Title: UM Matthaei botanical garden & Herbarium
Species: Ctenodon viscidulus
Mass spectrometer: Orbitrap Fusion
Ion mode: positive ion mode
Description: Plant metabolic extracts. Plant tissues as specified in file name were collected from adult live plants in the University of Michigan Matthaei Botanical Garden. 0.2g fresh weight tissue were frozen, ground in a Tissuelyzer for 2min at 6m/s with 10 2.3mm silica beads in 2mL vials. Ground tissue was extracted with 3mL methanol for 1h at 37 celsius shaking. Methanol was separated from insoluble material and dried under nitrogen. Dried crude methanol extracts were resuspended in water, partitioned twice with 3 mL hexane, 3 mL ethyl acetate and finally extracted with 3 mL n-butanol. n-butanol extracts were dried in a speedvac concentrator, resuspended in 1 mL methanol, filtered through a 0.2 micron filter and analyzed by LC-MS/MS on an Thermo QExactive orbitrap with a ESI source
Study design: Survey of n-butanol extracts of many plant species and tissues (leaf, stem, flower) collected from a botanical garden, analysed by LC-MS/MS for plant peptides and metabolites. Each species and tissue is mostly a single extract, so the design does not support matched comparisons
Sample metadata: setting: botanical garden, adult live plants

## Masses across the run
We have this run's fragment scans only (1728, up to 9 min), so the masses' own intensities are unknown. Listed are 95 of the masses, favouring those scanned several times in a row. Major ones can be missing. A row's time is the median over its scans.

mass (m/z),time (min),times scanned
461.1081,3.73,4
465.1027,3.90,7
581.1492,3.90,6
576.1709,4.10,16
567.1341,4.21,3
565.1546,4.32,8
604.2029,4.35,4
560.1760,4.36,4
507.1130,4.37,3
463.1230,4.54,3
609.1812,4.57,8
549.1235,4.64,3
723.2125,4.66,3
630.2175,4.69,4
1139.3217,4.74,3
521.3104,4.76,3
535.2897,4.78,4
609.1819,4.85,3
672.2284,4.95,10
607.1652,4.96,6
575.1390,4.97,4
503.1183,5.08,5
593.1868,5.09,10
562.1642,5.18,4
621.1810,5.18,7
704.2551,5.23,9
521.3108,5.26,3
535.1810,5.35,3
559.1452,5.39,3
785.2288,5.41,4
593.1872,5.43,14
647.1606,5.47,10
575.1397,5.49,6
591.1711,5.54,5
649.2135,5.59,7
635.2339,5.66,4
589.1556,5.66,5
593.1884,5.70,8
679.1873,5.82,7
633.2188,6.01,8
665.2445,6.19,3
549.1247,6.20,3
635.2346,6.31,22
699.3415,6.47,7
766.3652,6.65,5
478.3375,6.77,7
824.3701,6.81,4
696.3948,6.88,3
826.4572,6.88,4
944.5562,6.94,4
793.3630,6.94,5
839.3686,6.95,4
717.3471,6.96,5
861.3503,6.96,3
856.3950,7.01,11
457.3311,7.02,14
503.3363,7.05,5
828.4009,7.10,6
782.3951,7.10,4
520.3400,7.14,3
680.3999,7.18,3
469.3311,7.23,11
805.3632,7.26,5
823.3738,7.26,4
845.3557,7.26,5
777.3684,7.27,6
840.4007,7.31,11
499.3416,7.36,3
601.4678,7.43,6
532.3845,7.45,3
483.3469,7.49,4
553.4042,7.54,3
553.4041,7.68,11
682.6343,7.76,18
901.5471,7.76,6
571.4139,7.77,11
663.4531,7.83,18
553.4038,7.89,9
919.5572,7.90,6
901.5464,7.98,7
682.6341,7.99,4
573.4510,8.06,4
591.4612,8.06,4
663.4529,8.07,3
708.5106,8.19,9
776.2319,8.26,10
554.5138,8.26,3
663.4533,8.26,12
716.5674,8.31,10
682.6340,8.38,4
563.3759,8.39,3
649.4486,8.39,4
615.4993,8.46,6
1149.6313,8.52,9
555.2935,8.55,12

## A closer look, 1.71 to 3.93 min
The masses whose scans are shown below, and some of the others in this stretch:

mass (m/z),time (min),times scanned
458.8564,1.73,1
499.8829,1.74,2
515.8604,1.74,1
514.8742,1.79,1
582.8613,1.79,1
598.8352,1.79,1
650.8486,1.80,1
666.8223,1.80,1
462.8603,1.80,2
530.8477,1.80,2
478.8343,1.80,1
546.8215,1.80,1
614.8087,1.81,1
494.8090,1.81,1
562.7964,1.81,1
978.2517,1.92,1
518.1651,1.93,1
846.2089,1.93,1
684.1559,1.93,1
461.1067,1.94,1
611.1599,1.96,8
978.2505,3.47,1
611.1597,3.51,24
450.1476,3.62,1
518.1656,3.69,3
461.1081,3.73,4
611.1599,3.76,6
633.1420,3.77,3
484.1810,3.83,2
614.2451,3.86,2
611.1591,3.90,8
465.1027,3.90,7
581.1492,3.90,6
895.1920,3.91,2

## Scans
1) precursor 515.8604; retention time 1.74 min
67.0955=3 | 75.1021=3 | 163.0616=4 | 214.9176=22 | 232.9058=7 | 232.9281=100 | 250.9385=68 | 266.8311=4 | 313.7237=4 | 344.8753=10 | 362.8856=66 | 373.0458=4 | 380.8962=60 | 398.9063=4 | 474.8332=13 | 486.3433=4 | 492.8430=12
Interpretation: Reads as inorganic or metal-containing ion. Estimated probability 0.80.

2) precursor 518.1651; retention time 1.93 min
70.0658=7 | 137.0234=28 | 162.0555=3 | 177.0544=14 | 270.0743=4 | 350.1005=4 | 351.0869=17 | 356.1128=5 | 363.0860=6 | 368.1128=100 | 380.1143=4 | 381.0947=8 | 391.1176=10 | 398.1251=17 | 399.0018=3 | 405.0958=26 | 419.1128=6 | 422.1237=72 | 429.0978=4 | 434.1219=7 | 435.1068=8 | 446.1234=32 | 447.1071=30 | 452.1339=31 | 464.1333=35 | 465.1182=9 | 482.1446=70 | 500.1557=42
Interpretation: Assigned product ions: 422.1237 C23H20NO7+, 368.1128 C20H18NO6+. Likely formula C25H27NO11 ([M+H]+, ion C25H28NO11+). Estimated probability 0.86.

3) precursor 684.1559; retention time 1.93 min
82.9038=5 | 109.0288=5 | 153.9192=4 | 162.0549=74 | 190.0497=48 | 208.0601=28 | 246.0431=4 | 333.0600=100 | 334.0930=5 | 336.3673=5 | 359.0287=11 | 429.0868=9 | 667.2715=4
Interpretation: Tentative composition C30H31NNaO16+. This ion alone may not settle the call. Estimated probability 0.55.

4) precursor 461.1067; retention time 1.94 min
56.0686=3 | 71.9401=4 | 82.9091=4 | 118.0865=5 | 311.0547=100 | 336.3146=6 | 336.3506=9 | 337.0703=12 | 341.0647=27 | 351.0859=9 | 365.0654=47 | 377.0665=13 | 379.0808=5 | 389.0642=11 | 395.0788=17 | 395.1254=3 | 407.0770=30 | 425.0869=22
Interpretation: Assigned product ions: 365.0654 C20H13O7+, 311.0547 C17H11O6+. Likely formula C22H20O11 ([M+H]+, ion C22H21O11+). Estimated probability 0.93.

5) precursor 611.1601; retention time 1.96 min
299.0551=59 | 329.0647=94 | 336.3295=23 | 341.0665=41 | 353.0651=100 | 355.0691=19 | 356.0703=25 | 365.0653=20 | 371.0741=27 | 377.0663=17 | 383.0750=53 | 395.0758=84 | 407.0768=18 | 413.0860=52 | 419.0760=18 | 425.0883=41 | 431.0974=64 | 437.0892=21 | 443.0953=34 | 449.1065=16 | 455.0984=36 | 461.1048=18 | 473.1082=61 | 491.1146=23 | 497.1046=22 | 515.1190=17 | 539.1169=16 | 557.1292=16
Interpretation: Composition C27H31O16+; not identified further. This scan alone may not settle the call. Estimated probability 0.98.

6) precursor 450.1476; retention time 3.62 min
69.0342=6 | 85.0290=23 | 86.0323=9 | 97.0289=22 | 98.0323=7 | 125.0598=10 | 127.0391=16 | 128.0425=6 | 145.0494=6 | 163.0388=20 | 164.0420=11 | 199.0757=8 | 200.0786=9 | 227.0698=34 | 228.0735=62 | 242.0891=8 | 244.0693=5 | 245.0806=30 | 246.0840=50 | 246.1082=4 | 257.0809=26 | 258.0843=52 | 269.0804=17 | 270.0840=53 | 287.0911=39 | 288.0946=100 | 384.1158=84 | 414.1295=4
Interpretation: Mass differences fit C6H10O5 to 288.0946, C6H12O6 to 270.0840. Fragments with one fitting formula: 127.0391 C6H7O3+, 125.0598 C7H9O2+, 97.0289 C5H5O2+, 85.0290 C4H5O2+, 69.0342 C4H5O+.

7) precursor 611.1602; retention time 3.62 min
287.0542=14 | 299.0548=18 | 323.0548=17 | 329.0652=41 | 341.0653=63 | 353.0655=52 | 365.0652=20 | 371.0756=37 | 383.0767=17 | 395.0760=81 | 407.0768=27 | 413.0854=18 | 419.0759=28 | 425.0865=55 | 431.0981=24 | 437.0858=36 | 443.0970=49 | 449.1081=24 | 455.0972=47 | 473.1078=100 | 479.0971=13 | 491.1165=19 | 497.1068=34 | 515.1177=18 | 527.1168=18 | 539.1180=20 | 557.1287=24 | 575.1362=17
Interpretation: Assigned product ions: 473.1078 C23H21O11+, 353.0655 C19H13O7+, 341.0653 C18H13O7+. Composition C27H31O16+; not identified further. Estimated probability 1.00.

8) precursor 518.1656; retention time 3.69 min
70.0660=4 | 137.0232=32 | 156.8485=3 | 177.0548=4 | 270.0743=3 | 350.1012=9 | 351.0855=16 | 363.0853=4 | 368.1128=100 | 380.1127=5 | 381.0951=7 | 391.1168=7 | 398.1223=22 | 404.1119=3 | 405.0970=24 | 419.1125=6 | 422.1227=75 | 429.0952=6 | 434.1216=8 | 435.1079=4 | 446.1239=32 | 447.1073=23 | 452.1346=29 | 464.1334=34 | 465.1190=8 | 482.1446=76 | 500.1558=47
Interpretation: Composition C25H28NO11+; not identified further. Estimated probability 0.95.

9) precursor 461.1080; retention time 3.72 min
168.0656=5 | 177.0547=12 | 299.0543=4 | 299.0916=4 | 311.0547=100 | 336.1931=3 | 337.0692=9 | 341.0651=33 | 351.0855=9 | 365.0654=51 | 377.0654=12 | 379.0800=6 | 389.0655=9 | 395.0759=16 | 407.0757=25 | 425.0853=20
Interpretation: Fragment formulas: 365.0654 C20H13O7+, 341.0651 C18H13O7+, 311.0547 C17H11O6+. Composition C22H21O11+; not identified further. Estimated probability 0.98.

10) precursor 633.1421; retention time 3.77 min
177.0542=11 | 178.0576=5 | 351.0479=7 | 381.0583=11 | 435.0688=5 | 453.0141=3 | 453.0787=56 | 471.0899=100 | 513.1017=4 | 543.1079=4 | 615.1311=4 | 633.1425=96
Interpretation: Fragments: 471.0899 C21H20NaO11+, 453.0787 C21H18NaO10+, 381.0583 C18H14NaO8+, 177.0542 C10H9O3+. [M+Na]+ of C27H30O16; a weak lead is Lutonarin, O=c1cc(-c2ccc(O)c(O)c2)oc2cc(OC3OC(CO)C(O)C(O)C3O)c(C3OC(CO)C(O)C(O)C3O)c(O)c12 or something close to it. Estimated probability 0.53. Class: Flavonoids.
Candidates for C27H30O16 [M+Na]+, with the chance of each: 0.20 Lutonarin, O=c1cc(-c2ccc(O)c(O)c2)oc2cc(OC3OC(CO)C(O)C(O)C3O)c(C3OC(CO)C(O)C(O)C3O)c(O)c12; 0.06 Meloside L, O=c1cc(-c2ccc(O)c(O)c2)oc2cc(O)c(C3OC(CO)C(O)C(O)C3OC3OC(CO)C(O)C(O)C3O)c(O)c12; 0.04 2''-O-Galactopyranosylorientin, O=c1cc(-c2ccc(O)c(O)c2)oc2c(C3OC(CO)C(O)C(O)C3OC3OC(CO)C(O)C(O)C3O)c(O)cc(O)c12; 0.70 other

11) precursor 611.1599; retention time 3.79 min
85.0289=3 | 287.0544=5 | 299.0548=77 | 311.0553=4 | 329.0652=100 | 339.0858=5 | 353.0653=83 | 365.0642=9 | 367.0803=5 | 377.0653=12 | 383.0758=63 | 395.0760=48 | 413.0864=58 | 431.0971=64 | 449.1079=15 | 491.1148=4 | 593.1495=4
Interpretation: Fragment formulas: 431.0971 C21H19O10+, 413.0864 C21H17O9+, 383.0758 C20H15O8+, 353.0653 C19H13O7+, 329.0652 C17H13O7+, 299.0548 C16H11O6+. Composition C27H31O16+; not identified further. Estimated probability 1.00. Class: Flavonoids.

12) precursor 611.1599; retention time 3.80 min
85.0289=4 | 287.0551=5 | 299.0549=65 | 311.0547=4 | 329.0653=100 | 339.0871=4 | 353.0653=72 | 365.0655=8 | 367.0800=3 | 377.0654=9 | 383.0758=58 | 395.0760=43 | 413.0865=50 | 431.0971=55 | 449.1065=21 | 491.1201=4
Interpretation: Fragment formulas: 383.0758 C20H15O8+, 353.0653 C19H13O7+, 329.0653 C17H13O7+, 299.0549 C16H11O6+. Composition C27H31O16+; not identified further. Estimated probability 1.00.

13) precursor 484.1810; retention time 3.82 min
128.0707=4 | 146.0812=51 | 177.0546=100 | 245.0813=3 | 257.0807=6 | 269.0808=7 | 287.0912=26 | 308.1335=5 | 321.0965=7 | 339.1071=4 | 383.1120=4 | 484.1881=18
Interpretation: Assigned product ions: 287.0912 C16H15O5+, 177.0546 C10H9O3+, 146.0812 C6H12NO3+. Likely formula C22H29NO11 ([M+H]+, ion C22H30NO11+). Estimated probability 0.93.

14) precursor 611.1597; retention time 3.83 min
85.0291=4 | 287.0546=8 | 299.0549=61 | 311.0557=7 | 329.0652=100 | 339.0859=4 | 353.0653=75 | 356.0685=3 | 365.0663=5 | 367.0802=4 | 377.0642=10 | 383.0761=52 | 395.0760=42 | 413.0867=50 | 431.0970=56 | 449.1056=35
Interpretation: Peaks explained: 353.0653 C19H13O7+, 329.0652 C17H13O7+, 299.0549 C16H11O6+. Composition C27H31O16+; not identified further. Estimated probability 1.00.

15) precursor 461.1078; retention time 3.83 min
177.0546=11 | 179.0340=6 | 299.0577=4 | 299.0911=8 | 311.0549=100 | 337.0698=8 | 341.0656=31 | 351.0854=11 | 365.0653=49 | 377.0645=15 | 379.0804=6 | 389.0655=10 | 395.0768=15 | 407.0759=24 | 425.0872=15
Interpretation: Assigned ions: 365.0653 C20H13O7+, 341.0656 C18H13O7+, 311.0549 C17H11O6+. Composition C22H21O11+; not identified further. Estimated probability 0.98.

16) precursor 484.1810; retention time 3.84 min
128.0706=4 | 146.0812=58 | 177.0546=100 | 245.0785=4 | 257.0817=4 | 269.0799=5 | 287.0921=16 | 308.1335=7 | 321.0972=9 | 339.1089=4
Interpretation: Peaks explained: 177.0546 C10H9O3+, 146.0812 C6H12NO3+. Likely formula C22H29NO11 ([M+H]+, ion C22H30NO11+). Estimated probability 0.94.

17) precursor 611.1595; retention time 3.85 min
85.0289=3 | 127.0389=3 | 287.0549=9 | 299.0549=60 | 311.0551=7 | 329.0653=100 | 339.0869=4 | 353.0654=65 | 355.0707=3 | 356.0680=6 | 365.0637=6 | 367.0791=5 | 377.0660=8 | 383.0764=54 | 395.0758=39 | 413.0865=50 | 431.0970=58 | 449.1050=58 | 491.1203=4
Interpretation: Assigned product ions: 431.0970 C21H19O10+, 413.0865 C21H17O9+, 383.0764 C20H15O8+, 353.0654 C19H13O7+, 329.0653 C17H13O7+, 299.0549 C16H11O6+. Composition C27H31O16+; not identified further. Estimated probability 1.00.

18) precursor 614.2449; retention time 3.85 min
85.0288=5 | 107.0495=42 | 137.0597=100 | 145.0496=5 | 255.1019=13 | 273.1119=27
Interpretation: Peaks explained: 273.1119 C16H17O4+, 255.1019 C16H15O3+, 145.0496 C6H9O4+, 137.0597 C8H9O2+, 107.0495 C7H7O+, 85.0288 C4H5O2+. Likely formula C28H36O14 ([M+NH4]+, ion C28H40NO14+). Estimated probability 0.82.

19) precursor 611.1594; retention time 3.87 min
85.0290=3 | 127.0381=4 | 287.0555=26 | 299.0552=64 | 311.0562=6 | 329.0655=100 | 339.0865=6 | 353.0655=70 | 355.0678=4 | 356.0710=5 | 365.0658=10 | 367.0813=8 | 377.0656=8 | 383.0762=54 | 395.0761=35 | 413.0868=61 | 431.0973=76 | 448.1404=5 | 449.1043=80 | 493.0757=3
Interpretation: Assigned product ions: 431.0973 C21H19O10+, 413.0868 C21H17O9+, 383.0762 C20H15O8+, 353.0655 C19H13O7+, 329.0655 C17H13O7+, 299.0552 C16H11O6+. Composition C27H31O16+; not identified further. Estimated probability 1.00.

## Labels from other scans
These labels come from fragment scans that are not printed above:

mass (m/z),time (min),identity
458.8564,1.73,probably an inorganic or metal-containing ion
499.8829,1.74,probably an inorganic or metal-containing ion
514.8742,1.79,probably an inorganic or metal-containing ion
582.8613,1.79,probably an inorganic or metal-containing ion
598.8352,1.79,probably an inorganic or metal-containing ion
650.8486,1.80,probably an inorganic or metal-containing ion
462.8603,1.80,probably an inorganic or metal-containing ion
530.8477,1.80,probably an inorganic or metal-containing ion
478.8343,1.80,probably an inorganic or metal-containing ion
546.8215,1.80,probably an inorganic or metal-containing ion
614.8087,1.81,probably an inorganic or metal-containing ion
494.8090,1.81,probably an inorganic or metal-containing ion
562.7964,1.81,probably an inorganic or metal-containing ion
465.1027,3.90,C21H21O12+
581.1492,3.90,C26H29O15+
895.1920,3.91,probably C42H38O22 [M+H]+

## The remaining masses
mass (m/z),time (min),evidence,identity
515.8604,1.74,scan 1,probably an inorganic or metal-containing ion
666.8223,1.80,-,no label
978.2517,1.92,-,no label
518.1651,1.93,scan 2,probably C25H27NO11 [M+H]+
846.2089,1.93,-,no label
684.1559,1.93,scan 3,tentatively C30H31NNaO16+
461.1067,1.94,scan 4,probably C22H20O11 [M+H]+
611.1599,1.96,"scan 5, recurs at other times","probably C27H31O16+ (perhaps background, or a peak's tail)"
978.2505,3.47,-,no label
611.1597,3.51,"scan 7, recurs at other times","C27H31O16+ (perhaps background, or a peak's tail)"
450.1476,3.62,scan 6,no label
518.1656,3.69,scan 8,C25H28NO11+
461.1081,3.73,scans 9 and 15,C22H21O11+
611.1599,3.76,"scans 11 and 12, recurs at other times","C27H31O16+ (perhaps background, or a peak's tail)"
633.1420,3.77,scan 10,"tentatively Lutonarin or an isomer, C27H30O16 [M+Na]+"
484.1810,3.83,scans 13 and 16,probably C22H29NO11 [M+H]+
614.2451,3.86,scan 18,probably C28H36O14 [M+NH4]+
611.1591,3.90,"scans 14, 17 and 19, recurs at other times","C27H31O16+ (perhaps background, or a peak's tail)"